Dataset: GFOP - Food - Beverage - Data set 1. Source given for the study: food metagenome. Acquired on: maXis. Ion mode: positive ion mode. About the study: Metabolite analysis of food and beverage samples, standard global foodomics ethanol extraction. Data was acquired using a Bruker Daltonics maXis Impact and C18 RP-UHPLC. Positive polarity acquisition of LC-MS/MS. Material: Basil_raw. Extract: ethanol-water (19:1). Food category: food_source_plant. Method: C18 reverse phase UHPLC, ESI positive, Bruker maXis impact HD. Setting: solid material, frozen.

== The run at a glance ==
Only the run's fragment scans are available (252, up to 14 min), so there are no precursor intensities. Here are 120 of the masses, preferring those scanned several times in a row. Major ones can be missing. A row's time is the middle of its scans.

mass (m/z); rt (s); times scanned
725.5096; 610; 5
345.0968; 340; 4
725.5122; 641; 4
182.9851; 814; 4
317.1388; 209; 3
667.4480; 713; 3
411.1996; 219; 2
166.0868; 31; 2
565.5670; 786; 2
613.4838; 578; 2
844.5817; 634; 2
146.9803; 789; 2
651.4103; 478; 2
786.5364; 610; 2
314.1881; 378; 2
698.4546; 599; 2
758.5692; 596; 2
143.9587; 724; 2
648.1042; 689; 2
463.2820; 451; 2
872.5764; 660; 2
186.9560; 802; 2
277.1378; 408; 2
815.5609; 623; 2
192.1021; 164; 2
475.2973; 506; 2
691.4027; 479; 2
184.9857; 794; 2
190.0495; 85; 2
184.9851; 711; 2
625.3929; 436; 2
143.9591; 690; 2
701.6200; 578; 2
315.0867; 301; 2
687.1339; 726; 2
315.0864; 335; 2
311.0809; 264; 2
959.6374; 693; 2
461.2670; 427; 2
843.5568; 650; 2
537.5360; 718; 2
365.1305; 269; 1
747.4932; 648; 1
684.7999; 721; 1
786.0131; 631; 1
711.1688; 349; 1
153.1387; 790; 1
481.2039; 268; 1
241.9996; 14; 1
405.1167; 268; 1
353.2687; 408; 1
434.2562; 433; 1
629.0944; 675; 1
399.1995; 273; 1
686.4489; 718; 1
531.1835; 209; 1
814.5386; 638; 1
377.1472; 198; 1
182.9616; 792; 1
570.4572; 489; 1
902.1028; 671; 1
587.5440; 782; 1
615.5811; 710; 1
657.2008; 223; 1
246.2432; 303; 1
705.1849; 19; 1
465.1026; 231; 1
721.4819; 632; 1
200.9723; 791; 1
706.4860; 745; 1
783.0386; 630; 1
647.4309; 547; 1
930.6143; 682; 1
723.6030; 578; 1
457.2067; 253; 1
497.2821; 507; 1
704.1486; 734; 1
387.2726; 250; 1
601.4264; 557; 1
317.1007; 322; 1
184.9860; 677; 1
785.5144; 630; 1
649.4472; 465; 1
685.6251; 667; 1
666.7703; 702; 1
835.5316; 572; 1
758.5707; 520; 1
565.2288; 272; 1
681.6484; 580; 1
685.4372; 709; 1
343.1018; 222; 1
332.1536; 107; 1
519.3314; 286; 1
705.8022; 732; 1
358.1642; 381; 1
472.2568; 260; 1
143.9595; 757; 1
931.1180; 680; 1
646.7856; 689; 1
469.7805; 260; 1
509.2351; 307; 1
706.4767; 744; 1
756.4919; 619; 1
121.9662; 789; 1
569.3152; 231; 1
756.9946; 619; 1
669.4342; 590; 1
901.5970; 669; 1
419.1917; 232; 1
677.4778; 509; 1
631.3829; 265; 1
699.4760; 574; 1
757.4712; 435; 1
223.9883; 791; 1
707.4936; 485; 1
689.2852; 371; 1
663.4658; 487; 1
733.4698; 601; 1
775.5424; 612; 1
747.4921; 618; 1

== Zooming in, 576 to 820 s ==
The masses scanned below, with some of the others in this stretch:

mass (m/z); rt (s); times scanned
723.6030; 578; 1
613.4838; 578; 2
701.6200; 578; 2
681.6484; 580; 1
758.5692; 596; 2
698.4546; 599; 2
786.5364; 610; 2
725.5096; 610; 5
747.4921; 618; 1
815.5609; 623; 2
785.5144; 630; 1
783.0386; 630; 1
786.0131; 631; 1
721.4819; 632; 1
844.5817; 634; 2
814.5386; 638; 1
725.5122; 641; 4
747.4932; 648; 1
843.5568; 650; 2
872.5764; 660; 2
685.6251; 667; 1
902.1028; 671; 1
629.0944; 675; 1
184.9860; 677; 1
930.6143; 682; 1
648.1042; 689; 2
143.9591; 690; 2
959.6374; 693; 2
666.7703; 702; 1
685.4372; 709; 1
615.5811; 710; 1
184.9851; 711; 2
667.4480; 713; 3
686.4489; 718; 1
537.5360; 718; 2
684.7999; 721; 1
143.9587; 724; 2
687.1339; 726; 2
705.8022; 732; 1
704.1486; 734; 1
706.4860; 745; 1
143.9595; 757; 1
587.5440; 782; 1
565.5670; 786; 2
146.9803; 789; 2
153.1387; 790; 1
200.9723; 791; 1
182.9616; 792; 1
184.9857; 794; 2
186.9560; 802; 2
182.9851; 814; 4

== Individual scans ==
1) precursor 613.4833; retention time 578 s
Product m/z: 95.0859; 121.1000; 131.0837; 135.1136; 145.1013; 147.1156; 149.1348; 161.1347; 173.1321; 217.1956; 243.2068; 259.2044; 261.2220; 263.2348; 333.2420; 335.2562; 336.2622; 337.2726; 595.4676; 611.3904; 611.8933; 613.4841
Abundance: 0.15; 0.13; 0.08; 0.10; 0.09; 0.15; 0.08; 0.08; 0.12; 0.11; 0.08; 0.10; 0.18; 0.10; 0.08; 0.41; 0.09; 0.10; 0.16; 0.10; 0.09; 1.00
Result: Composition C39H65O5+; not identified further. A better scan would help confirm this.

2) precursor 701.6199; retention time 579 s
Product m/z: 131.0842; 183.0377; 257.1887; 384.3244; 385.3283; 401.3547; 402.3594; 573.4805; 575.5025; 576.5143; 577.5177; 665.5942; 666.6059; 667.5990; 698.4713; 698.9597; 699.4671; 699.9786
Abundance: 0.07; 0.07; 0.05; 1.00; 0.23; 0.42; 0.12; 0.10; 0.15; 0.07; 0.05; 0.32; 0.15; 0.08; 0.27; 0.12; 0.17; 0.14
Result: Tentative composition C44H81N2O4+. Confidence 0.67.
Chance of each structure for C44H80N2O4 [M+H]+:
  CCCCCCC(O)CCCCCCCCCCC(=O)NCc1cccc(CNC(=O)CCCCCCCCCCC(O)CCCCCC)c1, p=0.28
  CCCCCCC(O)CCCCCCCCCCC(=O)NCc1ccc(CNC(=O)CCCCCCCCCCC(O)CCCCCC)cc1, p=0.17
  CCCCCCCC(O)CCCCCCCCCC(=O)NCc1cccc(CNC(=O)CCCCCCCCCC(O)CCCCCCC)c1, p=0.03
  not listed, p=0.52

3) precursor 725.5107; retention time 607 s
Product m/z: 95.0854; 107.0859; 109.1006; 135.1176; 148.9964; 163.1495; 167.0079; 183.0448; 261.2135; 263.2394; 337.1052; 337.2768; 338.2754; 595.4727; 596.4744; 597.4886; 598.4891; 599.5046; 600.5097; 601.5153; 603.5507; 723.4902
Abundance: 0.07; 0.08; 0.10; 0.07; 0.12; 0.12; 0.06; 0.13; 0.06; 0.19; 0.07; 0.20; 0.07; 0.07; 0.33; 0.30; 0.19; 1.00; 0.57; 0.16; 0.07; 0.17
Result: Assigned ions: 599.5046 C39H67O4+, 183.0448 C12H7O2+. C41H74O8P+; most likely C41H73O8P as [M+H]+. No structure assigned. Confidence 0.94.

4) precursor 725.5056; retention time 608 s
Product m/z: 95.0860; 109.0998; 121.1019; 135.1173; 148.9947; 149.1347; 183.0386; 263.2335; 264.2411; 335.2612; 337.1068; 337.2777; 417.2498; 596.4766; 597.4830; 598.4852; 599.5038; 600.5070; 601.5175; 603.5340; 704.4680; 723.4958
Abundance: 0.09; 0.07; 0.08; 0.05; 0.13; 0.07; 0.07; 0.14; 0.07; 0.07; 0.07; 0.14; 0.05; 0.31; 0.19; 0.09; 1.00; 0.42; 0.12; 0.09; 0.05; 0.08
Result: C41H74O8P+; most likely C41H73O8P as [M+H]+. No structure assigned. Confidence 0.95.

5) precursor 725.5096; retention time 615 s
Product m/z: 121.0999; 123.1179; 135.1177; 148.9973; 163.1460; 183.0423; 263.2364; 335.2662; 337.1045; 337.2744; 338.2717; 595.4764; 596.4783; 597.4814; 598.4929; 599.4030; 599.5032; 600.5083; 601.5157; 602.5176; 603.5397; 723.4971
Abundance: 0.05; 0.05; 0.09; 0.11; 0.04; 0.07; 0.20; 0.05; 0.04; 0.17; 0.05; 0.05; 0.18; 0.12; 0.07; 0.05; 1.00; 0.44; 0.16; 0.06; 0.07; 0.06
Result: C41H74O8P+; most likely C41H73O8P as [M+H]+. No structure assigned. Confidence 0.95.

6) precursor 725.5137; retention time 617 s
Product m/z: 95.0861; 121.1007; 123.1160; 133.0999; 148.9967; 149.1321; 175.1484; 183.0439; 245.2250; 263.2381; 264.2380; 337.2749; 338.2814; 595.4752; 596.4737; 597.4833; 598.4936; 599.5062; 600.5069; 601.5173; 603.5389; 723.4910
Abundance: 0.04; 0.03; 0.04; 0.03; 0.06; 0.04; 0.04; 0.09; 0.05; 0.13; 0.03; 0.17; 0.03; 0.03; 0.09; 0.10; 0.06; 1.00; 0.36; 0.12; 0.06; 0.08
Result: C41H74O8P+; most likely C41H73O8P as [M+H]+. No structure assigned. Confidence 0.98.

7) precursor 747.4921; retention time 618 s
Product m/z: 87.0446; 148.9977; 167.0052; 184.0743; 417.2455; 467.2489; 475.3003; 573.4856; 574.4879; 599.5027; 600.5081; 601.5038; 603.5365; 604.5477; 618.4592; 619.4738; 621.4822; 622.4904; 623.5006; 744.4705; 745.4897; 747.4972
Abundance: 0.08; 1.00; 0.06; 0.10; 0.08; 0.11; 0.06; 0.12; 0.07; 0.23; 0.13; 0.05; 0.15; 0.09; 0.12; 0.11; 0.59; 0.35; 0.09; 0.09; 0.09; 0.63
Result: Peaks explained: 623.5006 C39H68NaO4+, 148.9977 C2H7NaO4P+. C41H73NaO8P+; most likely C41H73O8P as [M+Na]+. No structure assigned. Confidence 0.94. Class: Glycerophospholipids.

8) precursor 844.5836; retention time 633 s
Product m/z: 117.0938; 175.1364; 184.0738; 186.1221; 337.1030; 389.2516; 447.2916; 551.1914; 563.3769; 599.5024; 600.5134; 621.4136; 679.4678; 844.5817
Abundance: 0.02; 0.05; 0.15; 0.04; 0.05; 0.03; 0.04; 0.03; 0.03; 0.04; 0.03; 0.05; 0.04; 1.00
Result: Tentative composition C49H83NO8P+. A better scan would help confirm this. Confidence 0.74.

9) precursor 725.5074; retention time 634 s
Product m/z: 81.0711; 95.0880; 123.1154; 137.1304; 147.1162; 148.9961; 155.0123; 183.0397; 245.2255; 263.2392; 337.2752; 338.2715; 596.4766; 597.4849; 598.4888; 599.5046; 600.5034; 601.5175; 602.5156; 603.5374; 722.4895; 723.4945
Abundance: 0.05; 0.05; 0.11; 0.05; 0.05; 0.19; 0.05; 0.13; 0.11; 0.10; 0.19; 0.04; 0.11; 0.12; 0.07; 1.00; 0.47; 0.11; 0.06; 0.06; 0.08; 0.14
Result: C41H74O8P+; most likely C41H73O8P as [M+H]+. No structure assigned. Confidence 0.97.

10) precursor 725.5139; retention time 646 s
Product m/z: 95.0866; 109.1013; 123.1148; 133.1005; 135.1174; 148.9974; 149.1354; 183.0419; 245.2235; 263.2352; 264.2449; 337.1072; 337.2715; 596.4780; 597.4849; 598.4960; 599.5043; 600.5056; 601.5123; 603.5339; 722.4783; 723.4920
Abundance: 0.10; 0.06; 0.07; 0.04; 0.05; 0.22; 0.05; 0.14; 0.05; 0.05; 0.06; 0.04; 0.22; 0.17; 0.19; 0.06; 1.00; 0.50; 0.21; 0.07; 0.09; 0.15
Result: Assigned product ions: 599.5043 C39H67O4+, 183.0419 C5H12O5P+, 95.0866 C7H11+. C41H74O8P+; most likely C41H73O8P as [M+H]+. No structure assigned. Confidence 0.96.

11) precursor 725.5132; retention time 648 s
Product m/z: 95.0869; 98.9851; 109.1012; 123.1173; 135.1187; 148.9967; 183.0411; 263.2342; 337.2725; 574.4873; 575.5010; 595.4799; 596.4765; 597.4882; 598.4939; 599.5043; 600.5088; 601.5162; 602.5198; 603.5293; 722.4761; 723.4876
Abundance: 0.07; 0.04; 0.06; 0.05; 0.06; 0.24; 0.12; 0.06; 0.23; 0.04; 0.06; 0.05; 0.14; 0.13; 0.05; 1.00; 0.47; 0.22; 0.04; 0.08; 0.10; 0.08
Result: C41H74O8P+; most likely C41H73O8P as [M+H]+. No structure assigned. Confidence 0.95.

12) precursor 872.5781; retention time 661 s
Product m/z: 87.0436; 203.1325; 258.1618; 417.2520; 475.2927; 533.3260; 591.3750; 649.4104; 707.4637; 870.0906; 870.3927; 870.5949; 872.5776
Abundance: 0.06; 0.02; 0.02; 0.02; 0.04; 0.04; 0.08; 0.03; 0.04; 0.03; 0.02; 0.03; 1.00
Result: Tentative composition C50H83NO9P+. A better scan would help confirm this. Confidence 0.70.

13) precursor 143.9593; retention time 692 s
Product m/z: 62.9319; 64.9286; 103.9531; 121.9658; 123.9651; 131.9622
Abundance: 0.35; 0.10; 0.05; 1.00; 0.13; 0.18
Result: Reads as inorganic or metal-containing ion. Confidence 0.80.

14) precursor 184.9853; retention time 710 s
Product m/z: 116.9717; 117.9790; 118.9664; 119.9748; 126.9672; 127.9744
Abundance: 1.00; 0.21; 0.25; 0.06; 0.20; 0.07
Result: Reads as inorganic or metal-containing ion. Confidence 0.80.

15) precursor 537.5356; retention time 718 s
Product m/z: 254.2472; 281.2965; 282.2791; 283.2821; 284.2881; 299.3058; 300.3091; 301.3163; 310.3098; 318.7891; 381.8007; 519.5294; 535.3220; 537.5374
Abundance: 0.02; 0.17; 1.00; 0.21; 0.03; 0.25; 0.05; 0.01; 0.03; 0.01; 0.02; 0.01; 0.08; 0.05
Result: Assigned ions: 299.3058 C18H39N2O+, 282.2791 C18H36NO+, 281.2965 C18H37N2+. Tentatively N-[2-(hexadecanoylamino)ethyl]hexadecanamide, CCCCCCCCCCCCCCCC(=O)NCCNC(=O)CCCCCCCCCCCCCCC or a related isomer (C34H68N2O2, [M+H]+). Confidence 0.68. Class: Fatty Acyls.

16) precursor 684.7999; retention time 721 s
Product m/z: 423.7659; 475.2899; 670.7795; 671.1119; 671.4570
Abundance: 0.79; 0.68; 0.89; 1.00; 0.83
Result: Reads as inorganic or metal-containing ion. A better scan would help confirm this. Confidence 0.77.

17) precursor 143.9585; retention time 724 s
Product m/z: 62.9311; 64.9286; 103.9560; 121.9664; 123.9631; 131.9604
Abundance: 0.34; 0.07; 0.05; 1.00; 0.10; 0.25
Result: Reads as inorganic or metal-containing ion. Confidence 0.80.

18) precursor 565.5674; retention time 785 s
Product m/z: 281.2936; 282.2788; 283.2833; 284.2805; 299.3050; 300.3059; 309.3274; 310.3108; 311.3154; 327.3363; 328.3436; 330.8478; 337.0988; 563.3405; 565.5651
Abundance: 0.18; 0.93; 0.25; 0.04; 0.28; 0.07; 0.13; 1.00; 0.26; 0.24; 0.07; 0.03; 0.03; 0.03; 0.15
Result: Fragments: 310.3108 C20H40NO+, 299.3050 C18H39N2O+, 282.2788 C18H36NO+. Tentatively N-[2-(hexadecanoylamino)ethyl]octadecanamide, CCCCCCCCCCCCCCCCCC(=O)NCCNC(=O)CCCCCCCCCCCCCCC or a related isomer (C36H72N2O2, [M+H]+). Confidence 0.64. Class: Fatty Acyls.

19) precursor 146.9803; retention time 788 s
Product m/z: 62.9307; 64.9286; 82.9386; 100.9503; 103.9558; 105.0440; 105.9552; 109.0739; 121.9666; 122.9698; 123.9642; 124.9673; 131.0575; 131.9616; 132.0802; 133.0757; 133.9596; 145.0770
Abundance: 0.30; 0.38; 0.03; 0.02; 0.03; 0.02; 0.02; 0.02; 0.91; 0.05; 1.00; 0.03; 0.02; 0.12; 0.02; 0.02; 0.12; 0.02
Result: Reads as inorganic or metal-containing ion. Confidence 0.80.

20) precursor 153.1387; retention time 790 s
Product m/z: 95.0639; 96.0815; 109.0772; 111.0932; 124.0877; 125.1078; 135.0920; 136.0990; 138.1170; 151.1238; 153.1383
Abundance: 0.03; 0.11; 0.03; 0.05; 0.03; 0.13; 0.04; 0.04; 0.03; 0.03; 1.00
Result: Composition C9H17N2+; not identified further. Confidence 1.00. Class: Azepanes.

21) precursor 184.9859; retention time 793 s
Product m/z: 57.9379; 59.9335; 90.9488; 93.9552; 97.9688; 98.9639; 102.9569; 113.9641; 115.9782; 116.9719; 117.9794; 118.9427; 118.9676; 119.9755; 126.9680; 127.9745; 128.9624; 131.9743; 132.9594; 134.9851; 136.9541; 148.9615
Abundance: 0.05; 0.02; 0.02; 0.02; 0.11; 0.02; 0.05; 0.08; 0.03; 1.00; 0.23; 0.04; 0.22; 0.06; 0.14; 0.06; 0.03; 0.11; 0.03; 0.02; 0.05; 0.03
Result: Reads as inorganic or metal-containing ion. Confidence 0.80.

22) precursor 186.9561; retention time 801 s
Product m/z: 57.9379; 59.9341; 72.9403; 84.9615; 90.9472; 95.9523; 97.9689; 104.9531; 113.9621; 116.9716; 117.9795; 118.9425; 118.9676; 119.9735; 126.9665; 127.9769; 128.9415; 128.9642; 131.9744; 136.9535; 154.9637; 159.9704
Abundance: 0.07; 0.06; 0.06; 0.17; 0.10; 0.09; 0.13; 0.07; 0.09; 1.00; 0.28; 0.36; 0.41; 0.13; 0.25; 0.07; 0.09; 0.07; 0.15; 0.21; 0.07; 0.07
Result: Reads as inorganic or metal-containing ion. Confidence 0.80.

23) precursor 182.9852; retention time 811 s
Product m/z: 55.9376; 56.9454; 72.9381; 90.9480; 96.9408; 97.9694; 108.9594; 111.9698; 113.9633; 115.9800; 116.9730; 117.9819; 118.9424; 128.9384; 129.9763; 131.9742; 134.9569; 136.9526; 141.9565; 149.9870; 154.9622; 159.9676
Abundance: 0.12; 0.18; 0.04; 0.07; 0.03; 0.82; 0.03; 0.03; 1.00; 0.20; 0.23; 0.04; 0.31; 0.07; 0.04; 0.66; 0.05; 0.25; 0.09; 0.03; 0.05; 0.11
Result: Reads as inorganic or metal-containing ion. Confidence 0.80.

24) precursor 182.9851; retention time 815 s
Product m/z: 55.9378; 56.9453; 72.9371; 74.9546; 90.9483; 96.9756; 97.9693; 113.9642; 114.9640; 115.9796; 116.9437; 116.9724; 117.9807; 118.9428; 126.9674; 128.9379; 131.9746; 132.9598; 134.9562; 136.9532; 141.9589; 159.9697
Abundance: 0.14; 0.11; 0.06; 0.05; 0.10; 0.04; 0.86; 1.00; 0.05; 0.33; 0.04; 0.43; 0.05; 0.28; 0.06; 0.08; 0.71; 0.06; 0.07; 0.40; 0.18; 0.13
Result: Reads as inorganic or metal-containing ion. Confidence 0.80.

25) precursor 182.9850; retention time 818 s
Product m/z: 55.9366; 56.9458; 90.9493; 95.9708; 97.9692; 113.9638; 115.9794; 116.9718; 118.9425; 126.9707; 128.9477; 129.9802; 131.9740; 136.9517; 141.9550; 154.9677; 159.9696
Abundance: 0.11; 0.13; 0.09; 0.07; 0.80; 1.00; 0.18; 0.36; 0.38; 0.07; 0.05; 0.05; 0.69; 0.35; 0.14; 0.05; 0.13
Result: Reads as inorganic or metal-containing ion. Confidence 0.80.

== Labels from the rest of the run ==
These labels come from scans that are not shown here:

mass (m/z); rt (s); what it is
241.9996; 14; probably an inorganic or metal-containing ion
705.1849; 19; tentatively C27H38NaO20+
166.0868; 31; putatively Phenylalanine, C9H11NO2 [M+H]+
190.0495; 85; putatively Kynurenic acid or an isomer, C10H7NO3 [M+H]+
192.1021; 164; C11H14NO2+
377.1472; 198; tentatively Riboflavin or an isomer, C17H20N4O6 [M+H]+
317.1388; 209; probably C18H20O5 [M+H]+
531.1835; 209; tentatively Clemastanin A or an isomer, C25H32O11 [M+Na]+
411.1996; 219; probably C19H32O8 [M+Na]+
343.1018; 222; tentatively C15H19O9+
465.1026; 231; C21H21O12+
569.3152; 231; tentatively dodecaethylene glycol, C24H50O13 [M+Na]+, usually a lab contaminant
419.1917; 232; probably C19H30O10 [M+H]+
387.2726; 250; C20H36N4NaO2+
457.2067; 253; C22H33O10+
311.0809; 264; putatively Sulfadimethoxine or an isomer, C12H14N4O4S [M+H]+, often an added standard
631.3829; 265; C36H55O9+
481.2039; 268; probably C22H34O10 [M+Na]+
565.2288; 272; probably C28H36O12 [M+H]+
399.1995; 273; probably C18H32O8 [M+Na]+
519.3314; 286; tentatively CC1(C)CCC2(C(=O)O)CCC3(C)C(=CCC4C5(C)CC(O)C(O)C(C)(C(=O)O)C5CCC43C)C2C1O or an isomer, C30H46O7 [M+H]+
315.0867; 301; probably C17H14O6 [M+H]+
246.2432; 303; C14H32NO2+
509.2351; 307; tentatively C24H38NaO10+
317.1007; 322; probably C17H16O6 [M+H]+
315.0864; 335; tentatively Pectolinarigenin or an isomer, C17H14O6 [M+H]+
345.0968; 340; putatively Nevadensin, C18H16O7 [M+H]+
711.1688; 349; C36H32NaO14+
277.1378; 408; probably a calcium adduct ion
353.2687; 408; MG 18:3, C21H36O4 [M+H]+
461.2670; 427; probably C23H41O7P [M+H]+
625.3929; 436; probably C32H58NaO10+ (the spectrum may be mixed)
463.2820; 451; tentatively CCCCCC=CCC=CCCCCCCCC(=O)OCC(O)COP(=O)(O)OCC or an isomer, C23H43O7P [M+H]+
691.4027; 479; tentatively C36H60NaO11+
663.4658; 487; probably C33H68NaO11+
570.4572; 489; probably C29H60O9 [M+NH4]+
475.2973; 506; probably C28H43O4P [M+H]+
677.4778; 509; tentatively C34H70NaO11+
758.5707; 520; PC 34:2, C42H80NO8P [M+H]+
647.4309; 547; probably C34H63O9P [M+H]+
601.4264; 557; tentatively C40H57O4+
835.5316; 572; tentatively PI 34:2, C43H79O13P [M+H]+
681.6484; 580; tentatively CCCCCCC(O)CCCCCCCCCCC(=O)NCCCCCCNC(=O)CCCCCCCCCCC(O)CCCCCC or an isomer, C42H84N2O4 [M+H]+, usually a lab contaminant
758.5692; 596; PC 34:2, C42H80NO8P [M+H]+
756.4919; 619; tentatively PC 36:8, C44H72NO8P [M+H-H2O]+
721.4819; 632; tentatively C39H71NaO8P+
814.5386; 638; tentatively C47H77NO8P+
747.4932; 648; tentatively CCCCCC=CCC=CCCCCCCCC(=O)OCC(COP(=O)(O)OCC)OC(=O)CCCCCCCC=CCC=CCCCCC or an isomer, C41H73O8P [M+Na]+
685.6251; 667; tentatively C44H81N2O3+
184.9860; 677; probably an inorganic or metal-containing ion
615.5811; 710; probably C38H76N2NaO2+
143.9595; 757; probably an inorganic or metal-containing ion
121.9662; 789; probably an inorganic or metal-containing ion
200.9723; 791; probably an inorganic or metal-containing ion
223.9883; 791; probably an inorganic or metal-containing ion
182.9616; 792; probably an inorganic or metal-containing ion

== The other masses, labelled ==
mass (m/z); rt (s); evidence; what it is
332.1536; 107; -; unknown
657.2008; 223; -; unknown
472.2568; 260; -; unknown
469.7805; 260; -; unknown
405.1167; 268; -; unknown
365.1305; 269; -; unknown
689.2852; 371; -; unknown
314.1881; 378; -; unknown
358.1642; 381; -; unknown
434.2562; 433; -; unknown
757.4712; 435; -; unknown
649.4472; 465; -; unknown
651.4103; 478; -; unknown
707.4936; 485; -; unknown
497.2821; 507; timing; probably [M+Na]+ of the molecule that gives 475.2973 (C28H43O4P)
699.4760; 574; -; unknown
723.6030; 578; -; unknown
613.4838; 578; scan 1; probably C39H65O5+
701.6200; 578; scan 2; tentatively C44H81N2O4+
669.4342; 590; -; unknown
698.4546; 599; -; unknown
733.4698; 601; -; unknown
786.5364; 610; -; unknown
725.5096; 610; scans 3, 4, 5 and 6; probably C41H73O8P [M+H]+
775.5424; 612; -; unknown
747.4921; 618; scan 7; probably C41H73O8P [M+Na]+
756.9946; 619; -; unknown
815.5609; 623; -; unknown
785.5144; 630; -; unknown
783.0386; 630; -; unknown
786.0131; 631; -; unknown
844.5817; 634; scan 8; tentatively C49H83NO8P+
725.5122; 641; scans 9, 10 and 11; probably C41H73O8P [M+H]+
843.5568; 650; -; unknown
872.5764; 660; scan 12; tentatively C50H83NO9P+
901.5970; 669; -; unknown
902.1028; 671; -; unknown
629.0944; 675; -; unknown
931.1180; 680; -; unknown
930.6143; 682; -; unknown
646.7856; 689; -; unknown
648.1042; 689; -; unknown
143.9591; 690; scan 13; probably an inorganic or metal-containing ion
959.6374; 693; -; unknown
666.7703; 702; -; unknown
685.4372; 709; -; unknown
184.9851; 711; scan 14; probably an inorganic or metal-containing ion
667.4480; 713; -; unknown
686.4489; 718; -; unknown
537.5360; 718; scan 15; tentatively N-[2-(hexadecanoylamino)ethyl]hexadecanamide or an isomer, C34H68N2O2 [M+H]+, usually a lab contaminant
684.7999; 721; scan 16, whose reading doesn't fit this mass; unknown
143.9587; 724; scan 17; probably an inorganic or metal-containing ion
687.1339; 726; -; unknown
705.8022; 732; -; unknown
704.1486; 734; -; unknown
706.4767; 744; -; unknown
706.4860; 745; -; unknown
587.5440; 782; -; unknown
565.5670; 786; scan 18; tentatively N-[2-(hexadecanoylamino)ethyl]octadecanamide or an isomer, C36H72N2O2 [M+H]+, usually a lab contaminant
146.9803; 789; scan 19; probably an inorganic or metal-containing ion
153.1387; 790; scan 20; C9H17N2+
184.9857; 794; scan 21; probably an inorganic or metal-containing ion
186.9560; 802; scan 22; probably an inorganic or metal-containing ion
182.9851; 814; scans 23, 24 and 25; probably an inorganic or metal-containing ion

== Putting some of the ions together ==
- At 506 s, 2 masses probably come from one molecule, C28H43O4P: 475.2973 [M+H]+ and 497.2821 [M+Na]+.